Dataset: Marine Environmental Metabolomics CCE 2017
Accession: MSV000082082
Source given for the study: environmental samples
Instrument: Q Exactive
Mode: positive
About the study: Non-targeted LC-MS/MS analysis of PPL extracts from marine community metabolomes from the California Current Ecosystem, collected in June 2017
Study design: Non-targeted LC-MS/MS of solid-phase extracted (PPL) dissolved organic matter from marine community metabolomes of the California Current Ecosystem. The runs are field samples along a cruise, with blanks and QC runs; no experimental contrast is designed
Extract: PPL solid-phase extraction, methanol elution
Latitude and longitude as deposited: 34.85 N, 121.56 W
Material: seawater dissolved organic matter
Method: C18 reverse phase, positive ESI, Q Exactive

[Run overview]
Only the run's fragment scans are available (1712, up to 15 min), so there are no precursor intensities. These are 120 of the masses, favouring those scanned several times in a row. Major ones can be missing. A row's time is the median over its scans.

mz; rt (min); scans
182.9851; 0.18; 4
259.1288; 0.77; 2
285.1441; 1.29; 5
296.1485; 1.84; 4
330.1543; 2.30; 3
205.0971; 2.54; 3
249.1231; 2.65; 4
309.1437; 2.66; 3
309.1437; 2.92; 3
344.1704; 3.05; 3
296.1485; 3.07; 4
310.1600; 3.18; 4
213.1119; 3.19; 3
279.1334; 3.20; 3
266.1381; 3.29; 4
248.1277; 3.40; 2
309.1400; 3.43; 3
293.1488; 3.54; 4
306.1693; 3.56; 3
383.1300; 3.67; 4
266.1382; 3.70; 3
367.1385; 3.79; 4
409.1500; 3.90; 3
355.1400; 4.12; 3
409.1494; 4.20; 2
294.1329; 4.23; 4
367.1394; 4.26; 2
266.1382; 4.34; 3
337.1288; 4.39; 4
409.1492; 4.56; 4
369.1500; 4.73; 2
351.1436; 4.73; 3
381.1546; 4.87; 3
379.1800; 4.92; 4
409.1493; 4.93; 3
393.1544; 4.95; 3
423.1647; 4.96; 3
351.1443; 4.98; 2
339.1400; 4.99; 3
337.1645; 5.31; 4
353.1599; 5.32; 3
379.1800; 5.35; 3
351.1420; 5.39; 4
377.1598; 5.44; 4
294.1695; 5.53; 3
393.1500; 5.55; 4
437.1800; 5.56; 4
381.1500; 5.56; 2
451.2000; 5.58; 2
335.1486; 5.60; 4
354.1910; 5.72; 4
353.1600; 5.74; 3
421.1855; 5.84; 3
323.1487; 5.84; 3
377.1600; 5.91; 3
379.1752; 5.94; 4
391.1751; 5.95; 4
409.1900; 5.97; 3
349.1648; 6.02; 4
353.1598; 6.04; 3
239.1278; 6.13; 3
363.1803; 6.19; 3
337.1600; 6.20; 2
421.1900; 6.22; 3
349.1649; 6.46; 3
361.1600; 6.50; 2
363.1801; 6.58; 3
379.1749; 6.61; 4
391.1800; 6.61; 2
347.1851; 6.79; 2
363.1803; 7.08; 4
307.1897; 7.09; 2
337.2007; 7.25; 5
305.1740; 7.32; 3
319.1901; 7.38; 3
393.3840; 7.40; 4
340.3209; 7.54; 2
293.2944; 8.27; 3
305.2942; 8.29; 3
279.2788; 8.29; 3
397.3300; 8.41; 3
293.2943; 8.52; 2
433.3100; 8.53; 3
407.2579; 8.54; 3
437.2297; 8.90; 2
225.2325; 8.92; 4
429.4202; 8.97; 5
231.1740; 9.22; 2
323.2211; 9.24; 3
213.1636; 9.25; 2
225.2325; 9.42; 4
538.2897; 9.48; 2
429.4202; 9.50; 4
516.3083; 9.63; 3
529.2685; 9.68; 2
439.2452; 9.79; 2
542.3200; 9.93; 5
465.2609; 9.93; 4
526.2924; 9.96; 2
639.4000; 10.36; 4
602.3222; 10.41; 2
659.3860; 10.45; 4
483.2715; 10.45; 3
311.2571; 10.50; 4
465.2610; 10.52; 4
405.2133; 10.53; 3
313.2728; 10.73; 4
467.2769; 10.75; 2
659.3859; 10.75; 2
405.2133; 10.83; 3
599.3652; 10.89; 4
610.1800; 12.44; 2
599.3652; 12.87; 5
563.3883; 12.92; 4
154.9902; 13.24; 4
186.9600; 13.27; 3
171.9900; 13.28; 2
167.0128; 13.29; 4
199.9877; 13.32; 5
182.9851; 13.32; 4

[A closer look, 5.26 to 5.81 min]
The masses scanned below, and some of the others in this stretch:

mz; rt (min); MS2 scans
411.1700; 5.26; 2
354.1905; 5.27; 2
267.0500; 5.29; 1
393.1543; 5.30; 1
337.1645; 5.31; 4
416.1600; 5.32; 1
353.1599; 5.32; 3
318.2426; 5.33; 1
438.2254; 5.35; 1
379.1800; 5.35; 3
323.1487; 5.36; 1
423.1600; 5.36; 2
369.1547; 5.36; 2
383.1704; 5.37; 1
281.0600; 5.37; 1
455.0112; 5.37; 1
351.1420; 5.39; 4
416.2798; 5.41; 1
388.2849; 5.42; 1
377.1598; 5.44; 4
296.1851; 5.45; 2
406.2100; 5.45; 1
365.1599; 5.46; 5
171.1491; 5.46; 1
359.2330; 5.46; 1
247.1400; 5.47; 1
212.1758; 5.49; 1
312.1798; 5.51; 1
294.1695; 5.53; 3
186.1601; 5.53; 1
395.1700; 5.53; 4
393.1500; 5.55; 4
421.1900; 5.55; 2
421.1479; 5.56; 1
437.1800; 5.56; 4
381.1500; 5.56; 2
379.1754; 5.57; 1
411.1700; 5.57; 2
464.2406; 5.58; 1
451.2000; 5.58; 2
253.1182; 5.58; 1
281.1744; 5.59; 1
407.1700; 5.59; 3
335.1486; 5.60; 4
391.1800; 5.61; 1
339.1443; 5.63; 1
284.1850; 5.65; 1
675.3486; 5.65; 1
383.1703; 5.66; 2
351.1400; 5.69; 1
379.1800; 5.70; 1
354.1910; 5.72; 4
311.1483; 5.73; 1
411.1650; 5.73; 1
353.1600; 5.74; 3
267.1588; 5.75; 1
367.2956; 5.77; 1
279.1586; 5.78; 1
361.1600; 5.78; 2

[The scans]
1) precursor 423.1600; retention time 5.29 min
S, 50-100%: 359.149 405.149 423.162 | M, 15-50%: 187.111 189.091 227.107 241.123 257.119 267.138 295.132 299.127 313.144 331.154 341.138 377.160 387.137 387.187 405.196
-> Reads as metal adduct ion. Estimated probability 0.60.

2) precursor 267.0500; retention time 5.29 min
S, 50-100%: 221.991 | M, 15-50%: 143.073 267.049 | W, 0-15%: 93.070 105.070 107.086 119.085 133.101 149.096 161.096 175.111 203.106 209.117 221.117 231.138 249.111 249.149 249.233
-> Likely formula C12H15BrN2 ([M+H]+, ion C12H16BrN2+). Estimated probability 0.95. Likely class: Indoles and derivatives.
Fragment ions:
  m/z 93.070 C7H9+
  m/z 105.070 C8H9+
  m/z 107.086 C8H11+
  m/z 119.085 C9H11+
  m/z 143.073 C10H9N+•
  m/z 221.991 C10H9BrN+ (loss of C2H7N)
  m/z 267.049 precursor

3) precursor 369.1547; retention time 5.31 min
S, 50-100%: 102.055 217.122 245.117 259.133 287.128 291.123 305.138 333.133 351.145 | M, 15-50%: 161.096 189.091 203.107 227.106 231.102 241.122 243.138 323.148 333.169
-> Likely formula C18H24O8 ([M+H]+, ion C18H25O8+). Estimated probability 0.95.
Fragment ions:
  m/z 161.096 C11H13O+
  m/z 189.091 C12H13O2+
  m/z 203.107 C13H15O2+
  m/z 217.122 C14H17O2+
  m/z 227.106 C15H15O2+
  m/z 231.102 C14H15O3+
  m/z 241.122 C16H17O2+
  m/z 243.138 C16H19O2+
  m/z 245.117 C15H17O3+
  m/z 259.133 C16H19O3+
  m/z 287.128 C17H19O4+
  m/z 291.123 C16H19O5+ (loss of C2H6O3)
  m/z 305.138 C17H21O5+ (loss of CH2O2 + H2O)
  m/z 323.148 C17H23O6+ (loss of CH2O2)
  m/z 333.133 C18H21O6+ (loss of 2 H2O)
  m/z 351.145 C18H23O7+ (loss of H2O)

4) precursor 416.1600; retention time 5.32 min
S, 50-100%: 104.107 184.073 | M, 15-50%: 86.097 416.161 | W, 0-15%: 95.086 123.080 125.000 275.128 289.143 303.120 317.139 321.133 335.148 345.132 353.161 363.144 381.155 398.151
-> Small ions: 104.107 C5H14NO+, 86.097 C5H12N+. Ranked ion formulas (unconfirmed): C15H32NO8P2+ 0.09.

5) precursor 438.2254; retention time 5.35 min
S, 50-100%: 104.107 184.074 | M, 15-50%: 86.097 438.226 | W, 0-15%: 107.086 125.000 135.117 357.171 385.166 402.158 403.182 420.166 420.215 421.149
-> Likely formula C19H36NO8P ([M+H]+, ion C19H37NO8P+). Estimated probability 0.83. Likely class: Glycerophospholipids.
Fragment ions:
  m/z 86.097 C5H12N+
  m/z 104.107 C5H14NO+
  m/z 125.000 C2H6O4P+
  m/z 184.074 C5H15NO4P+
  m/z 420.215 C19H35NO7P+ (loss of H2O)
  m/z 438.226 precursor

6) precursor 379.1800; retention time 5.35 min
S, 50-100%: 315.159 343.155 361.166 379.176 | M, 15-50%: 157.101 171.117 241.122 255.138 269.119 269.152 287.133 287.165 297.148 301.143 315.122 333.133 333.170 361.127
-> Likely calcium adduct ion: CaC16H34NO4Cl+. Estimated probability 0.55.

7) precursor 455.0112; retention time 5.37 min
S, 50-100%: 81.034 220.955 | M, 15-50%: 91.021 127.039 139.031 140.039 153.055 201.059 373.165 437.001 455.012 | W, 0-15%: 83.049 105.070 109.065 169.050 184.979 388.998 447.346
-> Losses from the precursor: H2O to 437.001. Small ions: 153.055 C8H9O3+, 127.039 C6H7O3+, 109.065 C7H9O+, 105.070 C8H9+, 83.049 C5H7O+, 81.034 C5H5O+.

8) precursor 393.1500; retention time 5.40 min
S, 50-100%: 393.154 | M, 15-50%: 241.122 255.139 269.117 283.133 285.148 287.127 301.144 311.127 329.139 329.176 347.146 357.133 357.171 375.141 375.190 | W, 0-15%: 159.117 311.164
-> Likely calcium adduct ion: CaC15H31NO6S+. Estimated probability 0.64.

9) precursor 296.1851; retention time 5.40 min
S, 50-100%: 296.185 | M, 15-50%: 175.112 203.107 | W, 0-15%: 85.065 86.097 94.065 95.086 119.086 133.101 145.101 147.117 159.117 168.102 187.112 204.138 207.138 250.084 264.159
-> Best ion formula, uncertain: C16H26NO4+. This spectrum alone may not be enough to confirm it. Estimated probability 0.52.
Fragment ions:
  m/z 85.065 C5H9O+
  m/z 95.086 C7H11+
  m/z 119.086 C9H11+
  m/z 147.117 C11H15+
  m/z 159.117 C12H15+
  m/z 168.102 C9H14NO2+
  m/z 175.112 C12H15O+
  m/z 187.112 C13H15O+
  m/z 203.107 C13H15O2+
  m/z 204.138 C13H18NO+ (loss of C3H8O3)
  m/z 207.138 C13H19O2+ (loss of C3H7NO2)
  m/z 264.159 C15H22NO3+ (loss of CH4O)
  m/z 296.185 precursor

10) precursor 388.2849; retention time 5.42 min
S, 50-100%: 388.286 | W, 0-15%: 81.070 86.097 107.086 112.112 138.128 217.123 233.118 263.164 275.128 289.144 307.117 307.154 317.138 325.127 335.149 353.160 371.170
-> Best ion formula, uncertain: C24H38NO3+. A better scan would help confirm this.

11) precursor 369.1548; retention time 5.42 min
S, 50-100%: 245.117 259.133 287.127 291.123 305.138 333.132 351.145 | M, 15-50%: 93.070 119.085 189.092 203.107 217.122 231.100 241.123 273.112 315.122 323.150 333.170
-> Losses from the precursor: H2O to 351.145, CH2O2 to 323.150, CH2O2 + H2O to 305.138, C6H12O6 to 189.092. Ranked ion formulas (unconfirmed): C18H25O8+ 0.89. Top candidate: [M+H]+ of C18H24O8. Under C18H25O8+: assigned product ions: 351.145 C18H23O7+, 333.132 C18H21O6+, 323.150 C17H23O6+, 315.122 C18H19O5+, 305.138 C17H21O5+, 291.123 C16H19O5+, 287.127 C17H19O4+, 273.112 C16H17O4+, 259.133 C16H19O3+, 245.117 C15H17O3+, 241.123 C16H17O2+, 217.122 C14H17O2+, 203.107 C13H15O2+, 189.092 C12H13O2+, 119.085 C9H11+, 93.070 C7H9+. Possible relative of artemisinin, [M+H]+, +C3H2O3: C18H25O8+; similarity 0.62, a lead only.

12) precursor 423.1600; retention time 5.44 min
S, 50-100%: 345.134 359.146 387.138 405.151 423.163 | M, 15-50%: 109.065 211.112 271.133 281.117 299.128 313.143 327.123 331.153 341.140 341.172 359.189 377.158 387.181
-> Likely calcium adduct ion: CaC16H33NO7S+. A better scan would help confirm this. Estimated probability 0.80.

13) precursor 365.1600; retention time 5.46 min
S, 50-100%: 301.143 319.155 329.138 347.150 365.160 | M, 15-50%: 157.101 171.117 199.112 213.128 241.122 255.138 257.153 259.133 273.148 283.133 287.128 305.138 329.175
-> Likely formula C19H24O7 ([M+H]+, ion C19H25O7+). Estimated probability 0.88.
Fragment ions:
  m/z 157.101 C12H13+
  m/z 171.117 C13H15+
  m/z 199.112 C14H15O+
  m/z 213.128 C15H17O+
  m/z 241.122 C16H17O2+
  m/z 255.138 C17H19O2+
  m/z 257.153 C17H21O2+
  m/z 259.133 C16H19O3+
  m/z 273.148 C17H21O3+ (loss of C2H4O4)
  m/z 283.133 C18H19O3+
  m/z 287.128 C17H19O4+ (loss of C2H6O3)
  m/z 301.143 C18H21O4+ (loss of CH2O2 + H2O)
  m/z 305.138 C17H21O5+ (loss of C2H4O2)
  m/z 319.155 C18H23O5+ (loss of CH2O2)
  m/z 329.138 C19H21O5+ (loss of 2 H2O)
  m/z 347.150 C19H23O6+ (loss of H2O)
  m/z 365.160 precursor

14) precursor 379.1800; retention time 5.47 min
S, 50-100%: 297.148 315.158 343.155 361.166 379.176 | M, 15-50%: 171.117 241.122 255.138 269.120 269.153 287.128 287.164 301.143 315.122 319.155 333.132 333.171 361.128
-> Likely calcium adduct ion: CaC16H34NO4Cl+. Estimated probability 0.55.

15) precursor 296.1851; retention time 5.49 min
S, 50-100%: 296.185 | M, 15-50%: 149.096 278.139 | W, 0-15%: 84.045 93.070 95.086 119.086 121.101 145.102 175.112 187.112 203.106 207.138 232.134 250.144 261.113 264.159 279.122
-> Losses from the precursor: CH4O to 264.159, C2H6O to 250.144. Small ions: 149.096 C10H13O+, 121.101 C9H13+, 119.086 C9H11+, 95.086 C7H11+, 93.070 C7H9+, 84.045 C4H6NO+.

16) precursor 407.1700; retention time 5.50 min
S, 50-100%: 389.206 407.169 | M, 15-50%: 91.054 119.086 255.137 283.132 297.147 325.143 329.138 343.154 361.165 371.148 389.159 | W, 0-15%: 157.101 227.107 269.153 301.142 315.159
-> Likely formula C21H26O8 ([M+H]+, ion C21H27O8+). Estimated probability 0.83.
Fragment ions:
  m/z 91.054 C7H7+
  m/z 119.086 C9H11+
  m/z 157.101 C12H13+
  m/z 227.107 C15H15O2+
  m/z 269.153 C18H21O2+
  m/z 301.142 C18H21O4+
  m/z 315.159 C19H23O4+ (loss of C2H4O4)
  m/z 325.143 C20H21O4+
  m/z 329.138 C19H21O5+ (loss of C2H6O3)
  m/z 343.154 C20H23O5+ (loss of CH2O2 + H2O)
  m/z 361.165 C20H25O6+ (loss of CH2O2)
  m/z 371.148 C21H23O6+ (loss of 2 H2O)
  m/z 389.159 C21H25O7+ (loss of H2O)
  m/z 407.169 precursor

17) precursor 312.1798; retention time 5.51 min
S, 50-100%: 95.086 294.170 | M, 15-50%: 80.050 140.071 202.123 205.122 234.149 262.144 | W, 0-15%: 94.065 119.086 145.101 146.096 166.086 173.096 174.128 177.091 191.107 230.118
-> Best ion formula, uncertain: C16H26NO5+. This ion alone may not settle the call. Estimated probability 0.90.
Fragment ions:
  m/z 80.050 C5H6N+
  m/z 94.065 C6H8N+
  m/z 95.086 C7H11+
  m/z 119.086 C9H11+
  m/z 140.071 C7H10NO2+
  m/z 146.096 C10H12N+
  m/z 166.086 C9H12NO2+
  m/z 174.128 C12H16N+
  m/z 177.091 C11H13O2+
  m/z 191.107 C12H15O2+
  m/z 202.123 C13H16NO+
  m/z 205.122 C13H17O2+
  m/z 230.118 C14H16NO2+
  m/z 234.149 C14H20NO2+ (loss of C2H6O3)
  m/z 262.144 C15H20NO3+
  m/z 294.170 C16H24NO4+ (loss of H2O)

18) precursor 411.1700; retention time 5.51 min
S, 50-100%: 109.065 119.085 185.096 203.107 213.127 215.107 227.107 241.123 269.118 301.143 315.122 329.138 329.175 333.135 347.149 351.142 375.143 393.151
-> Likely calcium adduct ion: CaC16H34NO6Cl+. Estimated probability 0.67.

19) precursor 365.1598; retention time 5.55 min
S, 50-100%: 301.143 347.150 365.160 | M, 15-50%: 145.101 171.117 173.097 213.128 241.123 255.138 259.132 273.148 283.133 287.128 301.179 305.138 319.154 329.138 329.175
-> Likely formula C19H24O7 ([M+H]+, ion C19H25O7+). Estimated probability 0.89.
Fragment ions:
  m/z 171.117 C13H15+
  m/z 173.097 C12H13O+
  m/z 213.128 C15H17O+
  m/z 241.123 C16H17O2+
  m/z 255.138 C17H19O2+
  m/z 273.148 C17H21O3+ (loss of C2H4O4)
  m/z 283.133 C18H19O3+
  m/z 287.128 C17H19O4+ (loss of C2H6O3)
  m/z 301.143 C18H21O4+ (loss of CH2O2 + H2O)
  m/z 305.138 C17H21O5+ (loss of C2H4O2)
  m/z 319.154 C18H23O5+ (loss of CH2O2)
  m/z 329.138 C19H21O5+ (loss of 2 H2O)
  m/z 365.160 precursor

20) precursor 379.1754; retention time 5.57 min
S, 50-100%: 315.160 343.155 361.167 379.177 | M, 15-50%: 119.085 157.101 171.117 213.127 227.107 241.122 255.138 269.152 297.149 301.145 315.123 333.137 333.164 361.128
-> Likely formula C20H26O7 ([M+H]+, ion C20H27O7+). Estimated probability 0.90.
Fragment ions:
  m/z 119.085 C9H11+
  m/z 157.101 C12H13+
  m/z 171.117 C13H15+
  m/z 213.127 C15H17O+
  m/z 227.107 C15H15O2+
  m/z 241.122 C16H17O2+
  m/z 255.138 C17H19O2+
  m/z 297.149 C19H21O3+
  m/z 301.145 C18H21O4+ (loss of C2H6O3)
  m/z 315.123 C18H19O5+
  m/z 315.160 C19H23O4+ (loss of CH2O2 + H2O)
  m/z 343.155 C20H23O5+ (loss of 2 H2O)
  m/z 379.177 precursor

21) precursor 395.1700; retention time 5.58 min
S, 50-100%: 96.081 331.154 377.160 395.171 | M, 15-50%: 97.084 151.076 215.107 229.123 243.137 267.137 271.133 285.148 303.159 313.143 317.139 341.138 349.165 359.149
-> Likely formula C20H26O8 ([M+H]+, ion C20H27O8+). Estimated probability 0.93.
Fragment ions:
  m/z 151.076 C9H11O2+
  m/z 215.107 C14H15O2+
  m/z 229.123 C15H17O2+
  m/z 243.137 C16H19O2+
  m/z 267.137 C18H19O2+
  m/z 271.133 C17H19O3+
  m/z 285.148 C18H21O3+
  m/z 303.159 C18H23O4+ (loss of C2H4O4)
  m/z 313.143 C19H21O4+
  m/z 317.139 C18H21O5+ (loss of C2H6O3)
  m/z 331.154 C19H23O5+ (loss of CH2O2 + H2O)
  m/z 341.138 C20H21O5+ (loss of 3 H2O)
  m/z 349.165 C19H25O6+ (loss of CH2O2)
  m/z 359.149 C20H23O6+ (loss of 2 H2O)
  m/z 377.160 C20H25O7+ (loss of H2O)
  m/z 395.171 precursor

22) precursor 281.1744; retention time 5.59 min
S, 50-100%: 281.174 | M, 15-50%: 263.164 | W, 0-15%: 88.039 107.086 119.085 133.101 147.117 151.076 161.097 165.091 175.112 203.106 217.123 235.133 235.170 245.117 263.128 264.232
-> Likely formula C16H24O4 ([M+H]+, ion C16H25O4+). Estimated probability 0.83.
Fragment ions:
  m/z 107.086 C8H11+
  m/z 119.085 C9H11+
  m/z 147.117 C11H15+
  m/z 151.076 C9H11O2+
  m/z 161.097 C11H13O+
  m/z 165.091 C10H13O2+
  m/z 175.112 C12H15O+
  m/z 203.106 C13H15O2+
  m/z 217.123 C14H17O2+
  m/z 235.133 C14H19O3+ (loss of C2H6O)
  m/z 235.170 C15H23O2+ (loss of CH2O2)
  m/z 263.164 C16H23O3+ (loss of H2O)
  m/z 281.174 precursor

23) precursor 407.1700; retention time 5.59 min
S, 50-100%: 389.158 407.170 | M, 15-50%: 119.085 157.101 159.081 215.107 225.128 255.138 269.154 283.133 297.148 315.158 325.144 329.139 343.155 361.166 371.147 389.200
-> Likely formula C21H26O8 ([M+H]+, ion C21H27O8+). Estimated probability 0.81.
Fragment ions:
  m/z 119.085 C9H11+
  m/z 157.101 C12H13+
  m/z 159.081 C11H11O+
  m/z 215.107 C14H15O2+
  m/z 225.128 C16H17O+
  m/z 255.138 C17H19O2+
  m/z 269.154 C18H21O2+
  m/z 283.133 C18H19O3+
  m/z 297.148 C19H21O3+
  m/z 315.158 C19H23O4+ (loss of C2H4O4)
  m/z 325.144 C20H21O4+
  m/z 329.139 C19H21O5+ (loss of C2H6O3)
  m/z 343.155 C20H23O5+ (loss of CH2O2 + H2O)
  m/z 361.166 C20H25O6+ (loss of CH2O2)
  m/z 389.158 C21H25O7+ (loss of H2O)
  m/z 407.170 precursor

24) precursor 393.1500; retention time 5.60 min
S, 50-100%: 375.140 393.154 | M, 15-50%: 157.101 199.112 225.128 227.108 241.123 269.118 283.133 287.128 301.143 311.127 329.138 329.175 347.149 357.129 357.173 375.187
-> Likely calcium adduct ion: CaC15H31NO6S+. Estimated probability 0.52.

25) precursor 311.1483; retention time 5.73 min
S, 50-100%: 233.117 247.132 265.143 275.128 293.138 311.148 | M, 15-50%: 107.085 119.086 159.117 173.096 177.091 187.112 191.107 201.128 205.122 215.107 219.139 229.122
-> Likely formula C16H22O6 ([M+H]+, ion C16H23O6+). Estimated probability 0.96.
Fragment ions:
  m/z 107.085 C8H11+
  m/z 119.086 C9H11+
  m/z 159.117 C12H15+
  m/z 173.096 C12H13O+
  m/z 177.091 C11H13O2+
  m/z 187.112 C13H15O+
  m/z 191.107 C12H15O2+
  m/z 201.128 C14H17O+
  m/z 205.122 C13H17O2+
  m/z 215.107 C14H15O2+
  m/z 219.139 C14H19O2+ (loss of C2H4O4)
  m/z 229.122 C15H17O2+
  m/z 233.117 C14H17O3+ (loss of C2H6O3)
  m/z 247.132 C15H19O3+ (loss of CH2O2 + H2O)
  m/z 265.143 C15H21O4+ (loss of CH2O2)
  m/z 275.128 C16H19O4+ (loss of 2 H2O)
  m/z 293.138 C16H21O5+ (loss of H2O)
  m/z 311.148 precursor

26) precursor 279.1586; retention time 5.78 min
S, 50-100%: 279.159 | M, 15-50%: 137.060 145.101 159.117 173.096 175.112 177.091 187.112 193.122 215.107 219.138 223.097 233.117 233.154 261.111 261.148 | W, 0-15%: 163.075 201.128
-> Ion formula C16H23O4+; adduct and structure open. Estimated probability 1.00.
Fragment ions:
  m/z 137.060 C8H9O2+
  m/z 159.117 C12H15+
  m/z 163.075 C10H11O2+
  m/z 173.096 C12H13O+
  m/z 175.112 C12H15O+
  m/z 177.091 C11H13O2+
  m/z 187.112 C13H15O+ (loss of C3H8O3)
  m/z 193.122 C12H17O2+ (loss of C4H6O2)
  m/z 201.128 C14H17O+ (loss of C2H6O3)
  m/z 215.107 C14H15O2+
  m/z 219.138 C14H19O2+ (loss of C2H4O2)
  m/z 223.097 C12H15O4+ (loss of C4H8)
  m/z 233.117 C14H17O3+ (loss of C2H6O)
  m/z 233.154 C15H21O2+ (loss of CH2O2)
  m/z 261.148 C16H21O3+ (loss of H2O)
  m/z 279.159 precursor

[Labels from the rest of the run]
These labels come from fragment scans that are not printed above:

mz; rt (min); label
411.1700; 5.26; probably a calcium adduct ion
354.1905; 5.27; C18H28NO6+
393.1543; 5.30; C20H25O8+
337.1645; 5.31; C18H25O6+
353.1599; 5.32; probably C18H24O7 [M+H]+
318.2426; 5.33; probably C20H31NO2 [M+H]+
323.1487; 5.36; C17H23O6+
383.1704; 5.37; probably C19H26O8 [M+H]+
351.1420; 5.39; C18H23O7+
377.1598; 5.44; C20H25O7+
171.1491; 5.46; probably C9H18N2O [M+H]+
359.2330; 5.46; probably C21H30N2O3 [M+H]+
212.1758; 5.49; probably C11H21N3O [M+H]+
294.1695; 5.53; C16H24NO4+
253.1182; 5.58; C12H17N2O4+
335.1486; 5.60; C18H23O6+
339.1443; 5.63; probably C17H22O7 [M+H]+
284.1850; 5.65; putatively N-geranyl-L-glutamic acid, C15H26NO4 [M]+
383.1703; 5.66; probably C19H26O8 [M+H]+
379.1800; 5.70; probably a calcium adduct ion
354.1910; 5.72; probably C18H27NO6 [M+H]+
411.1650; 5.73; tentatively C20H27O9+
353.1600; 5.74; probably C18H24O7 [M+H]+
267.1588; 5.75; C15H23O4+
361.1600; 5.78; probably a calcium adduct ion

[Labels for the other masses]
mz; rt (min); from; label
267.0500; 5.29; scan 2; probably C12H15BrN2 [M+H]+
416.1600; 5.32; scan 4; unassigned
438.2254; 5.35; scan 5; probably C19H36NO8P [M+H]+
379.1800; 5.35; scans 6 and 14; probably a calcium adduct ion
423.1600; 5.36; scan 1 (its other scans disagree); probably a metal adduct ion
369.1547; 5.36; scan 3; probably C18H24O8 [M+H]+
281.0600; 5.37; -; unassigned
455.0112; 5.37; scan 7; unassigned
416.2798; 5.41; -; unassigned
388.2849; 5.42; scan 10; tentatively C24H38NO3+
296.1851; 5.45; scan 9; tentatively C16H26NO4+
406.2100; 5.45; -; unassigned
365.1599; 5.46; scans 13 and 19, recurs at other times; probably C19H24O7 [M+H]+ (perhaps background, or a peak's tail)
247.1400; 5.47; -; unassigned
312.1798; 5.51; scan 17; tentatively C16H26NO5+
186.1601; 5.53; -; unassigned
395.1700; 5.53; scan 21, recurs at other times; probably C20H26O8 [M+H]+ (perhaps background, or a peak's tail)
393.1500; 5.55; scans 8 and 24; probably a calcium adduct ion
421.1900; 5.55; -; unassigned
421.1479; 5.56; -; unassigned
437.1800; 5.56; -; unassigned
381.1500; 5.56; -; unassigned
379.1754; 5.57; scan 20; probably C20H26O7 [M+H]+
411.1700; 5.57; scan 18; probably a calcium adduct ion
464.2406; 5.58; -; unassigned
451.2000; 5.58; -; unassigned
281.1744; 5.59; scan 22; probably C16H24O4 [M+H]+
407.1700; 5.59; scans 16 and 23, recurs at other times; probably C21H26O8 [M+H]+ (perhaps background, or a peak's tail)
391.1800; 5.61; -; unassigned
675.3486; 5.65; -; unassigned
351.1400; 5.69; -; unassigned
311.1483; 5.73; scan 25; probably C16H22O6 [M+H]+
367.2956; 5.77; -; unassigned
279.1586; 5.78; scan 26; C16H23O4+